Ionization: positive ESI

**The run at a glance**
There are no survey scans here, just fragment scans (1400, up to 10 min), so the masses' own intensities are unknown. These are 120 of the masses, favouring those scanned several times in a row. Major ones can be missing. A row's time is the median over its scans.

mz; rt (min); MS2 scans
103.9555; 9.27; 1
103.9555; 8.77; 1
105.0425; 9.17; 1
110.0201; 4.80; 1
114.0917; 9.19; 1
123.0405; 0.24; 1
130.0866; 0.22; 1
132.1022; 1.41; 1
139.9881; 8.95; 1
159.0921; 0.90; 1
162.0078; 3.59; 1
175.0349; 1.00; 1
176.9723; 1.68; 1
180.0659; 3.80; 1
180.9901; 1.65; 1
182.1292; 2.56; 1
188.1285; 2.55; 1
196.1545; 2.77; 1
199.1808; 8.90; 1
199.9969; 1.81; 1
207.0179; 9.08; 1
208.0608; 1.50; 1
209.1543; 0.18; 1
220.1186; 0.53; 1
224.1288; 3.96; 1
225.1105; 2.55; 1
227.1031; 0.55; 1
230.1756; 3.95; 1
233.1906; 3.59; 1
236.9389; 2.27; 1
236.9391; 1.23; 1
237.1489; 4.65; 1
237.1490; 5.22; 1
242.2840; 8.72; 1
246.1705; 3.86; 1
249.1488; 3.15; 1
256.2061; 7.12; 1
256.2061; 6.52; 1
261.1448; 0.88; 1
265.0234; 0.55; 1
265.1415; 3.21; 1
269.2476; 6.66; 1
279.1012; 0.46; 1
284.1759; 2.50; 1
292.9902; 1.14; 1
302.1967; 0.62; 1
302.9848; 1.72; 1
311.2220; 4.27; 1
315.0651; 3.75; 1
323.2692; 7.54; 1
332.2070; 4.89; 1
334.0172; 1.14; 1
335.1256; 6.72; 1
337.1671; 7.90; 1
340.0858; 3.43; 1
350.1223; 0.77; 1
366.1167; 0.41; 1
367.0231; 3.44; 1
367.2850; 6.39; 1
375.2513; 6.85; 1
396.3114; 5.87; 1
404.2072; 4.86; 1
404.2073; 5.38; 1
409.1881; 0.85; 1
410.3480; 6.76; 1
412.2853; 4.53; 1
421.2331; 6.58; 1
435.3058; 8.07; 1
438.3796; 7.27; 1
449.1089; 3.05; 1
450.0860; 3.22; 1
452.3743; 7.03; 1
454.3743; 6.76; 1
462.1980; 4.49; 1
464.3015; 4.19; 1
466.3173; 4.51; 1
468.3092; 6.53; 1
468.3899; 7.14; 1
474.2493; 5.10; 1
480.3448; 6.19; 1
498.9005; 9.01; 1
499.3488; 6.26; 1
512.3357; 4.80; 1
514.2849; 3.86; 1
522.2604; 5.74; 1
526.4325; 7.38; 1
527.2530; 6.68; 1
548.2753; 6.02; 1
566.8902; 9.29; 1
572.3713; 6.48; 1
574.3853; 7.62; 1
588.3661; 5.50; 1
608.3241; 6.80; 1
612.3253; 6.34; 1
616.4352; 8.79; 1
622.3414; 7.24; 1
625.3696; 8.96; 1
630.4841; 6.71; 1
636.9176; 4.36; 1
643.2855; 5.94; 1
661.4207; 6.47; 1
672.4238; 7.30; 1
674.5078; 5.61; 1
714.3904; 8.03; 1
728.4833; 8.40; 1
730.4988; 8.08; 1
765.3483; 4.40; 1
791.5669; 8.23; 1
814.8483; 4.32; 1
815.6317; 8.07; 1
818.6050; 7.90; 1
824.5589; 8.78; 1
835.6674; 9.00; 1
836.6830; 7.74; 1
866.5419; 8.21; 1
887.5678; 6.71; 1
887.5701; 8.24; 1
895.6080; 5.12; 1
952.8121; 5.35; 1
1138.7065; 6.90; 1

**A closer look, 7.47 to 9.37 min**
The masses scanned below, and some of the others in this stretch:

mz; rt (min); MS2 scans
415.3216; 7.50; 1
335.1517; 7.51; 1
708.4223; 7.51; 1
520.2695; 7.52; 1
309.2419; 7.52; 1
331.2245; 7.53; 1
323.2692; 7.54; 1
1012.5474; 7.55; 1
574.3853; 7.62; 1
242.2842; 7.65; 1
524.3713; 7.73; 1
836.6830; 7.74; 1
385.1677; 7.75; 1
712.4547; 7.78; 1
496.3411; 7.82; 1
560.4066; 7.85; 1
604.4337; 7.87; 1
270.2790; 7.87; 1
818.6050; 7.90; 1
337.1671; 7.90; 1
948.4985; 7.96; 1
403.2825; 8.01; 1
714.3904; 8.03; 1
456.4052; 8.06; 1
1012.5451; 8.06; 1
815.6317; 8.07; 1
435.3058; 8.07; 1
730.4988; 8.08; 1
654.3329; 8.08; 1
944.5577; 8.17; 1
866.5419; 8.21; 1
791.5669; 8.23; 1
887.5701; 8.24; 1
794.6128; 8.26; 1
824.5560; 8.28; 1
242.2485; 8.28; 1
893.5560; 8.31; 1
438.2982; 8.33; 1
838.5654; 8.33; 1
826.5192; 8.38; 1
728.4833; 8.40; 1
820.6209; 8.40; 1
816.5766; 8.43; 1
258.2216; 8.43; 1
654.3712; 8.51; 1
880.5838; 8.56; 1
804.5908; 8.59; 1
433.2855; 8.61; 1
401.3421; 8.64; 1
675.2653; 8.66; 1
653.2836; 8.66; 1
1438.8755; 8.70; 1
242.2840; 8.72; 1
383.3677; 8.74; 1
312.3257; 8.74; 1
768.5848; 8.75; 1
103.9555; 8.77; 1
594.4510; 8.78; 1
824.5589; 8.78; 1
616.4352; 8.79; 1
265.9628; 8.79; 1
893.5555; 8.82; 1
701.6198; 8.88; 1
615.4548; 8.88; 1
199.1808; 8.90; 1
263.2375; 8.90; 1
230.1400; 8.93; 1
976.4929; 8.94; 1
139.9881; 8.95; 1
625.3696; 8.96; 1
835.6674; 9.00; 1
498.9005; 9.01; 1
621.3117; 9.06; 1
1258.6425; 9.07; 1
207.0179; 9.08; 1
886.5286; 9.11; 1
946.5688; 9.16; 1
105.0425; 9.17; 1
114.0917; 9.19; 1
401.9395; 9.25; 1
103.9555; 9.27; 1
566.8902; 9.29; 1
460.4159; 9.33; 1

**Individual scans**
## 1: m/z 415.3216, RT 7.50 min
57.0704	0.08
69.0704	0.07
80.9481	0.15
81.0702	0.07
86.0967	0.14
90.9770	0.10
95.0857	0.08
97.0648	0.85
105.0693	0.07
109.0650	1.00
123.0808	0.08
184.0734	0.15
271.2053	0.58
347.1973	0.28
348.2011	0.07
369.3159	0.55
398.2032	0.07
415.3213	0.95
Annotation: Mass differences fit CH2O2 to 369.3159. Small ions: 123.0808 C8H11O+, 109.0650 C7H9O+, 95.0857 C7H11+, 86.0967 C5H12N+, 81.0702 C6H9+, 69.0704 C5H9+, 57.0704 C4H9+. No formula scored well. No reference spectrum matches.

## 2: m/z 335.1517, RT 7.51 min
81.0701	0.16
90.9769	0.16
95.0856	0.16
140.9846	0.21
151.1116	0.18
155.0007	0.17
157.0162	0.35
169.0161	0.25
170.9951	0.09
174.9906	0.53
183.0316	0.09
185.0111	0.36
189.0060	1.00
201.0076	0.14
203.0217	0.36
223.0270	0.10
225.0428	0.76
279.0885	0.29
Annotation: Probably not a sample metabolite as such: nickel adduct ion, NiC16H27N3O+. Confidence 0.84.

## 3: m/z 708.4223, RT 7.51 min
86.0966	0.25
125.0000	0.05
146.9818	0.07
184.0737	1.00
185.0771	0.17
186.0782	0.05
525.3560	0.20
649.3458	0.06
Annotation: Tentative composition C36H64NNaO9P+. Confidence 0.65.
Assigned peaks: m/z 146.9818 C2H5NaO4P+; m/z 86.0966 C5H12N+

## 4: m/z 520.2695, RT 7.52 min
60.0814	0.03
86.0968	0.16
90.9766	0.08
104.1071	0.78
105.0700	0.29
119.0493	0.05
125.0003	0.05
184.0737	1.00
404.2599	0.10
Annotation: Small ions: 105.0700 C8H9+, 104.1071 C5H14NO+, 86.0968 C5H12N+. Possible markers: 104.1071 (choline). No formula scored well. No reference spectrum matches.

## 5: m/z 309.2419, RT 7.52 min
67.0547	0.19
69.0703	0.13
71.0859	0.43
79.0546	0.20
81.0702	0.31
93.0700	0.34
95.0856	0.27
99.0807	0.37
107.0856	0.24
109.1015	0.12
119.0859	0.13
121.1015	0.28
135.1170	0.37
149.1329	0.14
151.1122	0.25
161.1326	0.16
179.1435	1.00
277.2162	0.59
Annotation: Tentatively the lipid FA 18:3;O methyl ester (C19H32O3, [M+H]+). Confidence 0.65.
Assigned peaks: m/z 277.2162 C18H29O2+ (CH4O lost); m/z 179.1435 C12H19O+ (C7H14O2 lost); m/z 161.1326 C12H17+ (C7H16O3 lost); m/z 151.1122 C10H15O+ (C9H18O2 lost); m/z 149.1329 C11H17+ (C8H16O3 lost); m/z 135.1170 C10H15+ (C9H18O3 lost); m/z 121.1015 C9H13+ (C10H20O3 lost); m/z 119.0859 C9H11+ (C10H22O3 lost); m/z 109.1015 C8H13+; m/z 107.0856 C8H11+; m/z 99.0807 C6H11O+; m/z 95.0856 C7H11+; m/z 93.0700 C7H9+; m/z 81.0702 C6H9+; m/z 79.0546 C6H7+; m/z 71.0859 C5H11+; m/z 69.0703 C5H9+; m/z 67.0547 C5H7+

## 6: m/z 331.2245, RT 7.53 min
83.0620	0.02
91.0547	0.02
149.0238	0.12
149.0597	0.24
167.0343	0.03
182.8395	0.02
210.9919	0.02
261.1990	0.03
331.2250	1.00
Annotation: Appears at about the same time as scan 5, and together they fit one molecule, C19H32O3, as [M+H]+ there and [M+Na]+ here. The ion is then C19H32NaO3+.
Assigned peaks: m/z 331.2250 C19H32NaO3+ (precursor); m/z 149.0597 C9H9O2+; m/z 91.0547 C7H7+
Possible structures for C19H32O3 [M+Na]+ (probability): 2-[2-(4-nonylphenoxy)ethoxy]ethanol, CCCCCCCCCc1ccc(OCCOCCO)cc1, p=30%; 2-[2-[4-(7-methyloctyl)phenoxy]ethoxy]ethanol, CC(C)CCCCCCc1ccc(OCCOCCO)cc1, p=4%; not listed, p=66%

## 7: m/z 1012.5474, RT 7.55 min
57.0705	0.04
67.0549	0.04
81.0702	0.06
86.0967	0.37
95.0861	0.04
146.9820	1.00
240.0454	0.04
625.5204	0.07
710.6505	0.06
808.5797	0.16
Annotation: Small ions: 86.0967 C5H12N+, 81.0702 C6H9+. Possible markers: 86.0967 (leucine or isoleucine immonium). No formula scored well. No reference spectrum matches.

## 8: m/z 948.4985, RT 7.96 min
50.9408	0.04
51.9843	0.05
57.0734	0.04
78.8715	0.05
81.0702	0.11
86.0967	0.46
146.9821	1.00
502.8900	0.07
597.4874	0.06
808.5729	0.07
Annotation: Small ions: 86.0967 C5H12N+, 81.0702 C6H9+. Possible markers: 86.0967 (leucine or isoleucine immonium). No formula scored well. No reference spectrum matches.

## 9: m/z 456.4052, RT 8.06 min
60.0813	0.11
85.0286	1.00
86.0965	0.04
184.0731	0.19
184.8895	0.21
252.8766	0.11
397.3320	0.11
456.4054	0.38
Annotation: Fragments are those of a acylcarnitine. Mass fits CAR 20:0, C27H53NO4, as [M+H]+. The spectrum gives chain length, not branching or attachment site.
Assigned peaks: m/z 456.4054 C27H54NO4+ (precursor); m/z 397.3320 C24H45O4+ (C3H9N lost); m/z 85.0286 C4H5O2+; m/z 60.0813 C3H10N+

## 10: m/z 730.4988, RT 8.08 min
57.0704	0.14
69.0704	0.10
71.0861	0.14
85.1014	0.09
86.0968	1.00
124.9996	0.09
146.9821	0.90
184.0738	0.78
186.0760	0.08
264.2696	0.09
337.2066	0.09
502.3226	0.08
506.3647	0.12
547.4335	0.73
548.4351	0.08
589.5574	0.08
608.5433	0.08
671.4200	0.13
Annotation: Small ions: 86.0968 C5H12N+, 85.1014 C6H13+, 71.0861 C5H11+, 69.0704 C5H9+, 57.0704 C4H9+. No formula scored well. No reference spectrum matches.

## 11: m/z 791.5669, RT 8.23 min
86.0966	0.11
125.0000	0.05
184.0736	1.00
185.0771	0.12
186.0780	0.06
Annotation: Tentatively the lipid PC 34:2;O2 (C42H80NO10P, [M+H]+). What was isolated is the M+1 isotope of that ion. Confidence 0.54.

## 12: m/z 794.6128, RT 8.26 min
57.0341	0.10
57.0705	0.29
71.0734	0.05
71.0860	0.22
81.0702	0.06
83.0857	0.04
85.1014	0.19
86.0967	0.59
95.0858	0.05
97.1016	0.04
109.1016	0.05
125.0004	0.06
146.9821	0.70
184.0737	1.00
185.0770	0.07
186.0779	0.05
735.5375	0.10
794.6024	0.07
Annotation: Small ions: 95.0858 C7H11+, 86.0967 C5H12N+, 85.1014 C6H13+, 81.0702 C6H9+, 71.0860 C5H11+, 57.0705 C4H9+, 57.0341 C3H5O+. No formula scored well. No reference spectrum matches.

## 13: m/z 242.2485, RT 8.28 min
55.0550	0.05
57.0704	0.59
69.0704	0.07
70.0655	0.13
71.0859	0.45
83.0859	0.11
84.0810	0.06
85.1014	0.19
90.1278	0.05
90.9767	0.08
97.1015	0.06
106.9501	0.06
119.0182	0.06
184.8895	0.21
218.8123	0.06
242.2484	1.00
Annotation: Ion C15H32NO+, likely [M+H]+ of C15H31NO; structure open. Confidence 0.92.
Assigned peaks: m/z 242.2484 C15H32NO+ (precursor); m/z 97.1015 C7H13+ (C8H19NO lost); m/z 85.1014 C6H13+ (C9H19NO lost); m/z 84.0810 C5H10N+ (C10H22O lost); m/z 83.0859 C6H11+ (C9H21NO lost); m/z 71.0859 C5H11+ (C10H21NO lost); m/z 70.0655 C4H8N+ (C11H24O lost); m/z 69.0704 C5H9+ (C10H23NO lost); m/z 57.0704 C4H9+ (C11H23NO lost); m/z 55.0550 C4H7+ (C11H25NO lost)
Possible structures for C15H31NO [M+H]+ (probability): N-pentadecylidenehydroxylamine, CCCCCCCCCCCCCCC=NO, p=8%; N-tetradecylmethanimine oxide, C=[N+]([O-])CCCCCCCCCCCCCC, p=3%; not listed, p=89%

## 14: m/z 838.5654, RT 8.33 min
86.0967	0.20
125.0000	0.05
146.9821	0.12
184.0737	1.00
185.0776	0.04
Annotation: The ion is C46H81NO10P+. Confidence 0.97.
Assigned peaks: m/z 184.0737 C5H15NO4P+; m/z 125.0000 C2H6O4P+; m/z 86.0967 C5H12N+

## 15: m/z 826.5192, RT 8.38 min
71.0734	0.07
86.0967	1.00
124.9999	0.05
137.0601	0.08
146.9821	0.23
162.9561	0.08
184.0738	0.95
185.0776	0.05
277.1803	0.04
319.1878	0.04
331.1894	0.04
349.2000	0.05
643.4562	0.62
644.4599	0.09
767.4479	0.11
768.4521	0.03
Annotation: The ion is C42H78NNaO11P+. Confidence 0.93.
Assigned peaks: m/z 767.4479 C39H69NaO11P+ (C3H9N lost); m/z 349.2000 C18H30NaO5+; m/z 319.1878 C17H28NaO4+; m/z 146.9821 C2H5NaO4P+; m/z 137.0601 C8H9O2+; m/z 86.0967 C5H12N+

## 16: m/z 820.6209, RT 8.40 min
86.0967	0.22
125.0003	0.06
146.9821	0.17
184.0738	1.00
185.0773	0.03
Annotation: Likely the lipid PC O-40:6 (C48H86NO7P, [M+H]+). Confidence 0.75.
Assigned peaks: m/z 184.0738 C5H15NO4P+; m/z 125.0003 C2H6O4P+; m/z 86.0967 C5H12N+

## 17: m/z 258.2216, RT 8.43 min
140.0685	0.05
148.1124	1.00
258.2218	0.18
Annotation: Ion C18H28N+, likely [M+H]+ of C18H27N; structure open. Confidence 0.94.
Assigned peaks: m/z 258.2218 C18H28N+ (precursor); m/z 148.1124 C10H14N+ (C8H14 lost)

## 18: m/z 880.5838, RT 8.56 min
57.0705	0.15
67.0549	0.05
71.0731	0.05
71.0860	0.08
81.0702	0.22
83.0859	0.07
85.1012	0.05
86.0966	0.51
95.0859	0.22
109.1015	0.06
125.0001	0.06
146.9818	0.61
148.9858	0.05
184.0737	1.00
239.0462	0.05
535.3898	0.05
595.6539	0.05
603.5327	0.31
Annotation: The ion is C50H84NNaO8P+. Another ion of the same compound would help confirm this. Confidence 0.91.
Assigned peaks: m/z 603.5327 C37H72NaO4+; m/z 146.9818 C2H5NaO4P+; m/z 109.1015 C8H13+; m/z 95.0859 C7H11+; m/z 86.0966 C5H12N+; m/z 85.1012 C6H13+; m/z 83.0859 C6H11+; m/z 81.0702 C6H9+; m/z 71.0860 C5H11+; m/z 67.0549 C5H7+; m/z 57.0705 C4H9+

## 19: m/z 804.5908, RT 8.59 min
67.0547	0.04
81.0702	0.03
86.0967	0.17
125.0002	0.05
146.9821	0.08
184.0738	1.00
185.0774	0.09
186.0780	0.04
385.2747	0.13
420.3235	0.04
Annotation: Ion C47H83NO7P+, likely [M+H]+ of C47H82NO7P; structure open. Confidence 0.96.
Assigned peaks: m/z 420.3235 C22H47NO4P+; m/z 385.2747 C25H37O3+; m/z 184.0738 C5H15NO4P+; m/z 125.0002 C2H6O4P+; m/z 86.0967 C5H12N+

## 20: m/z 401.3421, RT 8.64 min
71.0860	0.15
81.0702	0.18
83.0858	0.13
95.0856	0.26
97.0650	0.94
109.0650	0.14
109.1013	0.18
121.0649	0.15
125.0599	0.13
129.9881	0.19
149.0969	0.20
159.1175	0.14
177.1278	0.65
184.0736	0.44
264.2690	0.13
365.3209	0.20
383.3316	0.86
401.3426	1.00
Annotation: Tentative: 7alpha-Hydroxy-4-cholesten-3-one (C27H44O2, [M+H]+), C1CC2(C)C(C(C)CCCC(C)C)CCC2C2C(O)C=C3CC(=O)CCC3(C)C12, or a close isomer.
Assigned peaks: m/z 401.3426 C27H45O2+ (precursor); m/z 383.3316 C27H43O+ (H2O lost); m/z 365.3209 C27H41+ (2 H2O lost); m/z 177.1278 C12H17O+; m/z 159.1175 C12H15+; m/z 149.0969 C10H13O+; m/z 125.0599 C7H9O2+; m/z 121.0649 C8H9O+; m/z 109.0650 C7H9O+; m/z 97.0650 C6H9O+; m/z 95.0856 C7H11+; m/z 81.0702 C6H9+; m/z 71.0860 C5H11+

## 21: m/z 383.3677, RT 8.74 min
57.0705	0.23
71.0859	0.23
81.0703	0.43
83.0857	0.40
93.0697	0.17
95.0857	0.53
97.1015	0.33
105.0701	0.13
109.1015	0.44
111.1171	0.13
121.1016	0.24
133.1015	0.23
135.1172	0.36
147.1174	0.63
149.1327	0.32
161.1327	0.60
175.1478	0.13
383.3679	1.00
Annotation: The ion is C28H47+. Confidence 1.00.
Assigned peaks: m/z 383.3679 C28H47+ (precursor); m/z 175.1478 C13H19+; m/z 161.1327 C12H17+; m/z 149.1327 C11H17+; m/z 147.1174 C11H15+; m/z 135.1172 C10H15+; m/z 133.1015 C10H13+; m/z 121.1016 C9H13+; m/z 111.1171 C8H15+; m/z 109.1015 C8H13+; m/z 105.0701 C8H9+; m/z 97.1015 C7H13+; m/z 95.0857 C7H11+; m/z 93.0697 C7H9+; m/z 83.0857 C6H11+; m/z 81.0703 C6H9+; m/z 71.0859 C5H11+; m/z 57.0705 C4H9+
Possible structures (probability): Campesterol, CC(C)C(C)CCC(C)C1CCC2C3CC=C4CC(O)CCC4(C)C3CCC12C as [M+H-H2O]+, p=26%; 6alpha-hydroxycampestanol, CC(C)C(C)CCC(C)C1CCC2C3CC(O)C4CC(O)CCC4(C)C3CCC12C as [M+H-2H2O]+, p=4%; not listed, p=70%

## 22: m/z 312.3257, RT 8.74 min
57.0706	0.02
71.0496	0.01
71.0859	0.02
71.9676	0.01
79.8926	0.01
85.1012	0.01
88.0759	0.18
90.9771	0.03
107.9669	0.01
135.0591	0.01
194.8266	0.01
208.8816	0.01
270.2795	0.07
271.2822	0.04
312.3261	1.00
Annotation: Ion C20H42NO+, likely [M+H]+ of C20H41NO; structure open. Confidence 0.95.
Assigned peaks: m/z 312.3261 C20H42NO+ (precursor); m/z 270.2795 C17H36NO+ (C3H6 lost); m/z 88.0759 C4H10NO+; m/z 85.1012 C6H13+; m/z 71.0859 C5H11+; m/z 71.0496 C4H7O+; m/z 57.0706 C4H9+
Possible structures for C20H41NO [M+H]+ (probability): N-hexadecylbutanamide, CCCCCCCCCCCCCCCCNC(=O)CCC, p=35%; N-hexadecyl-2-methylpropanamide, CCCCCCCCCCCCCCCCNC(=O)C(C)C, p=4%; not listed, p=61%

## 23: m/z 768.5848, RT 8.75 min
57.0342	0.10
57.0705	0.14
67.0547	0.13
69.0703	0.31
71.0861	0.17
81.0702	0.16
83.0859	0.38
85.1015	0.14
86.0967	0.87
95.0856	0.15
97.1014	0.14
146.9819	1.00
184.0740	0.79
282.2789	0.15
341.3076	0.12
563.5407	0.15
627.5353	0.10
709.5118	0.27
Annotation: Tentative composition C42H84NNaO7P+. Confidence 0.75. Class: Glycerophospholipids. This scan alone may not settle the call.
Assigned peaks: m/z 282.2789 C18H36NO+; m/z 146.9819 C2H5NaO4P+; m/z 97.1014 C7H13+; m/z 95.0856 C7H11+; m/z 86.0967 C5H12N+; m/z 85.1015 C6H13+; m/z 83.0859 C6H11+; m/z 81.0702 C6H9+; m/z 71.0861 C5H11+; m/z 69.0703 C5H9+; m/z 67.0547 C5H7+; m/z 57.0705 C4H9+; m/z 57.0342 C3H5O+

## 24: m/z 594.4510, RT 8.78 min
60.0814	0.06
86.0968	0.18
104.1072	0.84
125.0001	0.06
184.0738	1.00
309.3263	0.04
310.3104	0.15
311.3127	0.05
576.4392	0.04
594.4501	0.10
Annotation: Fragments are those of a lysophosphatidylcholine. Mass fits LPC 23:0, C31H64NO7P, as [M+H]+.
Assigned peaks: m/z 594.4501 C31H65NO7P+ (precursor); m/z 310.3104 C20H40NO+; m/z 184.0738 C5H15NO4P+; m/z 125.0001 C2H6O4P+; m/z 104.1072 C5H14NO+; m/z 86.0968 C5H12N+; m/z 60.0814 C3H10N+

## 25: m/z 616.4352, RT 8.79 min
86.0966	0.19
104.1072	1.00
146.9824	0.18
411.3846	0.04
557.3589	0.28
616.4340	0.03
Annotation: Appears at about the same time as scan 24, and the two masses fit one molecule, C31H64NO7P, as [M+H]+ there and [M+Na]+ here. That would make the ion C31H64NNaO7P+.
Assigned peaks: m/z 616.4340 C31H64NNaO7P+ (precursor); m/z 557.3589 C28H55NaO7P+ (C3H9N lost); m/z 146.9824 C2H5NaO4P+; m/z 104.1072 C5H14NO+; m/z 86.0966 C5H12N+

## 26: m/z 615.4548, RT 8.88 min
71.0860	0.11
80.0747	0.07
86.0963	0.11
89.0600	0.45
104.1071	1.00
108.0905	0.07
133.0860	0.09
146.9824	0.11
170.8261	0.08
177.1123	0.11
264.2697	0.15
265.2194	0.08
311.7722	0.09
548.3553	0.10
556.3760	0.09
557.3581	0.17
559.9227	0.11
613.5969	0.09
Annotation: Small ions: 104.1071 C5H14NO+, 89.0600 C4H9O2+, 86.0963 C5H12N+, 71.0860 C5H11+. Possible markers: 104.1071 (choline), 89.0600 (polyethylene glycol unit). No formula scored well. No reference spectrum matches.

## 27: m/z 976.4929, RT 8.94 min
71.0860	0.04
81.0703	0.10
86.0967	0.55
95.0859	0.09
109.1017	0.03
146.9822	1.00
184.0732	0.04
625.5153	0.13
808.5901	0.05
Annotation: Small ions: 95.0859 C7H11+, 86.0967 C5H12N+, 81.0703 C6H9+. No formula scored well. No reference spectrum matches.

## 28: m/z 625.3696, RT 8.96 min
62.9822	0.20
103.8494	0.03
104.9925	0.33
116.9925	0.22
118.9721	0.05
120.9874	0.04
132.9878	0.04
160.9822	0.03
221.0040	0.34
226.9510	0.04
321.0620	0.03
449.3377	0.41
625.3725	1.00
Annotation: Mass differences fit C6H8O6 to 449.3377. Candidate ion formulas, none certain: C34H58O6PS+ 0.84. Top candidate: [M+H]+ of C34H57O6PS. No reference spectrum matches.

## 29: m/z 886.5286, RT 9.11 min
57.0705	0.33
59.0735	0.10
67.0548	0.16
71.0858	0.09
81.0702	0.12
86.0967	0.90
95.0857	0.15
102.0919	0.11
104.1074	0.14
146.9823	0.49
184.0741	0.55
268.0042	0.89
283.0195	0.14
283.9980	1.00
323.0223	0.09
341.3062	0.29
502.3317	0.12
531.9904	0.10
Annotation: Small ions: 104.1074 C5H14NO+, 102.0919 C5H12NO+, 95.0857 C7H11+, 86.0967 C5H12N+, 81.0702 C6H9+, 71.0858 C5H11+, 67.0548 C5H7+, 57.0705 C4H9+. No formula scored well. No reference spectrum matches.

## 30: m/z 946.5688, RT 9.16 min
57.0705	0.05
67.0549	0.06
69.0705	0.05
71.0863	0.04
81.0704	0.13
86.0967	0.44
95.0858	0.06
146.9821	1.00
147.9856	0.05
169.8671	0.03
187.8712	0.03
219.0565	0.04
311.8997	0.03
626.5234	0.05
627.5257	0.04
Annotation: Small ions: 95.0858 C7H11+, 86.0967 C5H12N+, 81.0704 C6H9+, 69.0705 C5H9+, 67.0549 C5H7+. Possible markers: 86.0967 (leucine or isoleucine immonium). No formula scored well. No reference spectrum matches.

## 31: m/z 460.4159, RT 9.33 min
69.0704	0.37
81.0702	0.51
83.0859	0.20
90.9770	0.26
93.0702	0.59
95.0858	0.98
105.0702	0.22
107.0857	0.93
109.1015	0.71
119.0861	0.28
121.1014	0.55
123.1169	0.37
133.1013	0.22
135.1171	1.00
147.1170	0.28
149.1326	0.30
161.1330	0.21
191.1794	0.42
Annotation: Ion C30H54NO2+, likely [M+NH4]+ of C30H50O2; structure open. Confidence 0.94. Class: Prenol lipids.
Assigned peaks: m/z 191.1794 C14H23+; m/z 161.1330 C12H17+; m/z 149.1326 C11H17+; m/z 147.1170 C11H15+; m/z 135.1171 C10H15+; m/z 133.1013 C10H13+; m/z 123.1169 C9H15+; m/z 121.1014 C9H13+; m/z 119.0861 C9H11+; m/z 109.1015 C8H13+; m/z 107.0857 C8H11+; m/z 105.0702 C8H9+; m/z 95.0858 C7H11+; m/z 93.0702 C7H9+; m/z 83.0859 C6H11+; m/z 81.0702 C6H9+; m/z 69.0704 C5H9+
Possible structures for C30H50O2 [M+NH4]+ (probability): diepoxysqualene, CC(=CCCC=C(C)CCC=C(C)CCC1OC1(C)C)CCC=C(C)CCC1OC1(C)C, p=20%; CC(=CCCC=C(C)CCC1OC1(C)C)CCC=C(C)CCC=C(C)CCC1OC1(C)C, p=3%; not listed, p=77%

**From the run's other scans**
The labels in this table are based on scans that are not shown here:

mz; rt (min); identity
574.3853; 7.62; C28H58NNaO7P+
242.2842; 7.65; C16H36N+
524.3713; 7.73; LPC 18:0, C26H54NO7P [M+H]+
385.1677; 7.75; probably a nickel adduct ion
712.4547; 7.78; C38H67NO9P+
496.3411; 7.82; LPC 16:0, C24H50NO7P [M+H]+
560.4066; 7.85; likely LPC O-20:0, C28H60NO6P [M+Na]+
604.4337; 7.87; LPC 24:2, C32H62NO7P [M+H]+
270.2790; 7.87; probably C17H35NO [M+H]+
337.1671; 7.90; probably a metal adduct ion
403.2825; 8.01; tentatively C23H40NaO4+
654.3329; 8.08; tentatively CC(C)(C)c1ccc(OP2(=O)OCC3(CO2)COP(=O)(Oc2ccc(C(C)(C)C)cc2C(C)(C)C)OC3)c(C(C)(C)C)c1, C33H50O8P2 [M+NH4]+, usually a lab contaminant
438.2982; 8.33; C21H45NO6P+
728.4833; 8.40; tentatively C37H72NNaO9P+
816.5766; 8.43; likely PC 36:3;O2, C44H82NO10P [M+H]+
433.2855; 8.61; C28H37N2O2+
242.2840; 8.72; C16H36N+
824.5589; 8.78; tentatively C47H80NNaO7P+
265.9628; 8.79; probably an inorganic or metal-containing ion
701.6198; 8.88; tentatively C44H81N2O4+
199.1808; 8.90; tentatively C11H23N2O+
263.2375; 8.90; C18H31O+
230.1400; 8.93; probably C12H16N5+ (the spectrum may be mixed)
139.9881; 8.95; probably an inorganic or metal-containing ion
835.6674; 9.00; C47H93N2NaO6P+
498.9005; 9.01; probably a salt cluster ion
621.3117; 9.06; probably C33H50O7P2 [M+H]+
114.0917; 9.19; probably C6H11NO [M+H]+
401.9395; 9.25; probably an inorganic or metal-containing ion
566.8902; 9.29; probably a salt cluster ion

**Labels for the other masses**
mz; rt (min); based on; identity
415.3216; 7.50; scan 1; unassigned
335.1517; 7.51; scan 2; probably a nickel adduct ion
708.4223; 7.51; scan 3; tentatively C36H64NNaO9P+
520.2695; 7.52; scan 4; unassigned
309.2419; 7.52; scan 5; tentatively FA 18:3;O methyl ester, C19H32O3 [M+H]+
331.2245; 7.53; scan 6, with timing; probably [M+Na]+ of the molecule that gives 309.2419 (tentatively FA 18:3;O methyl ester)
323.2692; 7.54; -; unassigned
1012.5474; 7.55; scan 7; unassigned
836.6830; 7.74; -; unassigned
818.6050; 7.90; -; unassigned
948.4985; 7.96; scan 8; unassigned
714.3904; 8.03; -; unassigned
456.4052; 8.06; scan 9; CAR 20:0, C27H53NO4 [M+H]+
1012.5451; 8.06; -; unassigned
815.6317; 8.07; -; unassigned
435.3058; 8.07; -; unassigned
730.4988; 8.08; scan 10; unassigned
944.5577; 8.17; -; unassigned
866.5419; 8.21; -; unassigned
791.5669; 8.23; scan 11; perhaps an isotope peak of C42H81NO10P+
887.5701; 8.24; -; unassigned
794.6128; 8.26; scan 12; unassigned
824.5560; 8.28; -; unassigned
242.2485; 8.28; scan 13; probably C15H31NO [M+H]+
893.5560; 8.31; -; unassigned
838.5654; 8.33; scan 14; C46H81NO10P+
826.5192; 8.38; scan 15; C42H78NNaO11P+
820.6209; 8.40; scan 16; likely PC O-40:6, C48H86NO7P [M+H]+
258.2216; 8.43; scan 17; probably C18H27N [M+H]+
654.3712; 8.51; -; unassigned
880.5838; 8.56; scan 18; probably C50H84NNaO8P+
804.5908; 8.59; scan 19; probably C47H82NO7P [M+H]+
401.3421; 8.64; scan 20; tentatively 7alpha-Hydroxy-4-cholesten-3-one or an isomer, C27H44O2 [M+H]+
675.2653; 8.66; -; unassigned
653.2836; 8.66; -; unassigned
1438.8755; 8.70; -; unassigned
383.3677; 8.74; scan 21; C28H47+
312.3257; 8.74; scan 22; probably C20H41NO [M+H]+
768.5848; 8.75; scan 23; tentatively C42H84NNaO7P+
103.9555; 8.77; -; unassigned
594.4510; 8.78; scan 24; LPC 23:0, C31H64NO7P [M+H]+
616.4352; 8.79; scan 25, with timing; probably [M+Na]+ of the molecule that gives 594.4510 (LPC 23:0)
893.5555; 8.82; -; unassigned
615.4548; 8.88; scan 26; unassigned
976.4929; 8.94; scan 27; unassigned
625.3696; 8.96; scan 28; unassigned
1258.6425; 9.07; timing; probably [2M+NH4]+ of the molecule that gives 621.3117 (C33H50O7P2)
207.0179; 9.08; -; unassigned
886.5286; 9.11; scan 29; unassigned
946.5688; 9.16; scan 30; unassigned
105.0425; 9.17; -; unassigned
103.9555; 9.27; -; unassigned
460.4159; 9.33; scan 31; probably C30H50O2 [M+NH4]+

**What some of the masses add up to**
- At 7.52 min, 2 masses probably come from one molecule, tentatively FA 18:3;O methyl ester (C19H32O3): 309.2419 [M+H]+ and 331.2245 [M+Na]+.
- At 8.78 min, 2 masses probably come from one molecule, LPC 23:0 (C31H64NO7P): 594.4510 [M+H]+ and 616.4352 [M+Na]+.
- At 9.06 min, 2 masses probably come from one molecule, C33H50O7P2: 621.3117 [M+H]+ and 1258.6425 [2M+NH4]+.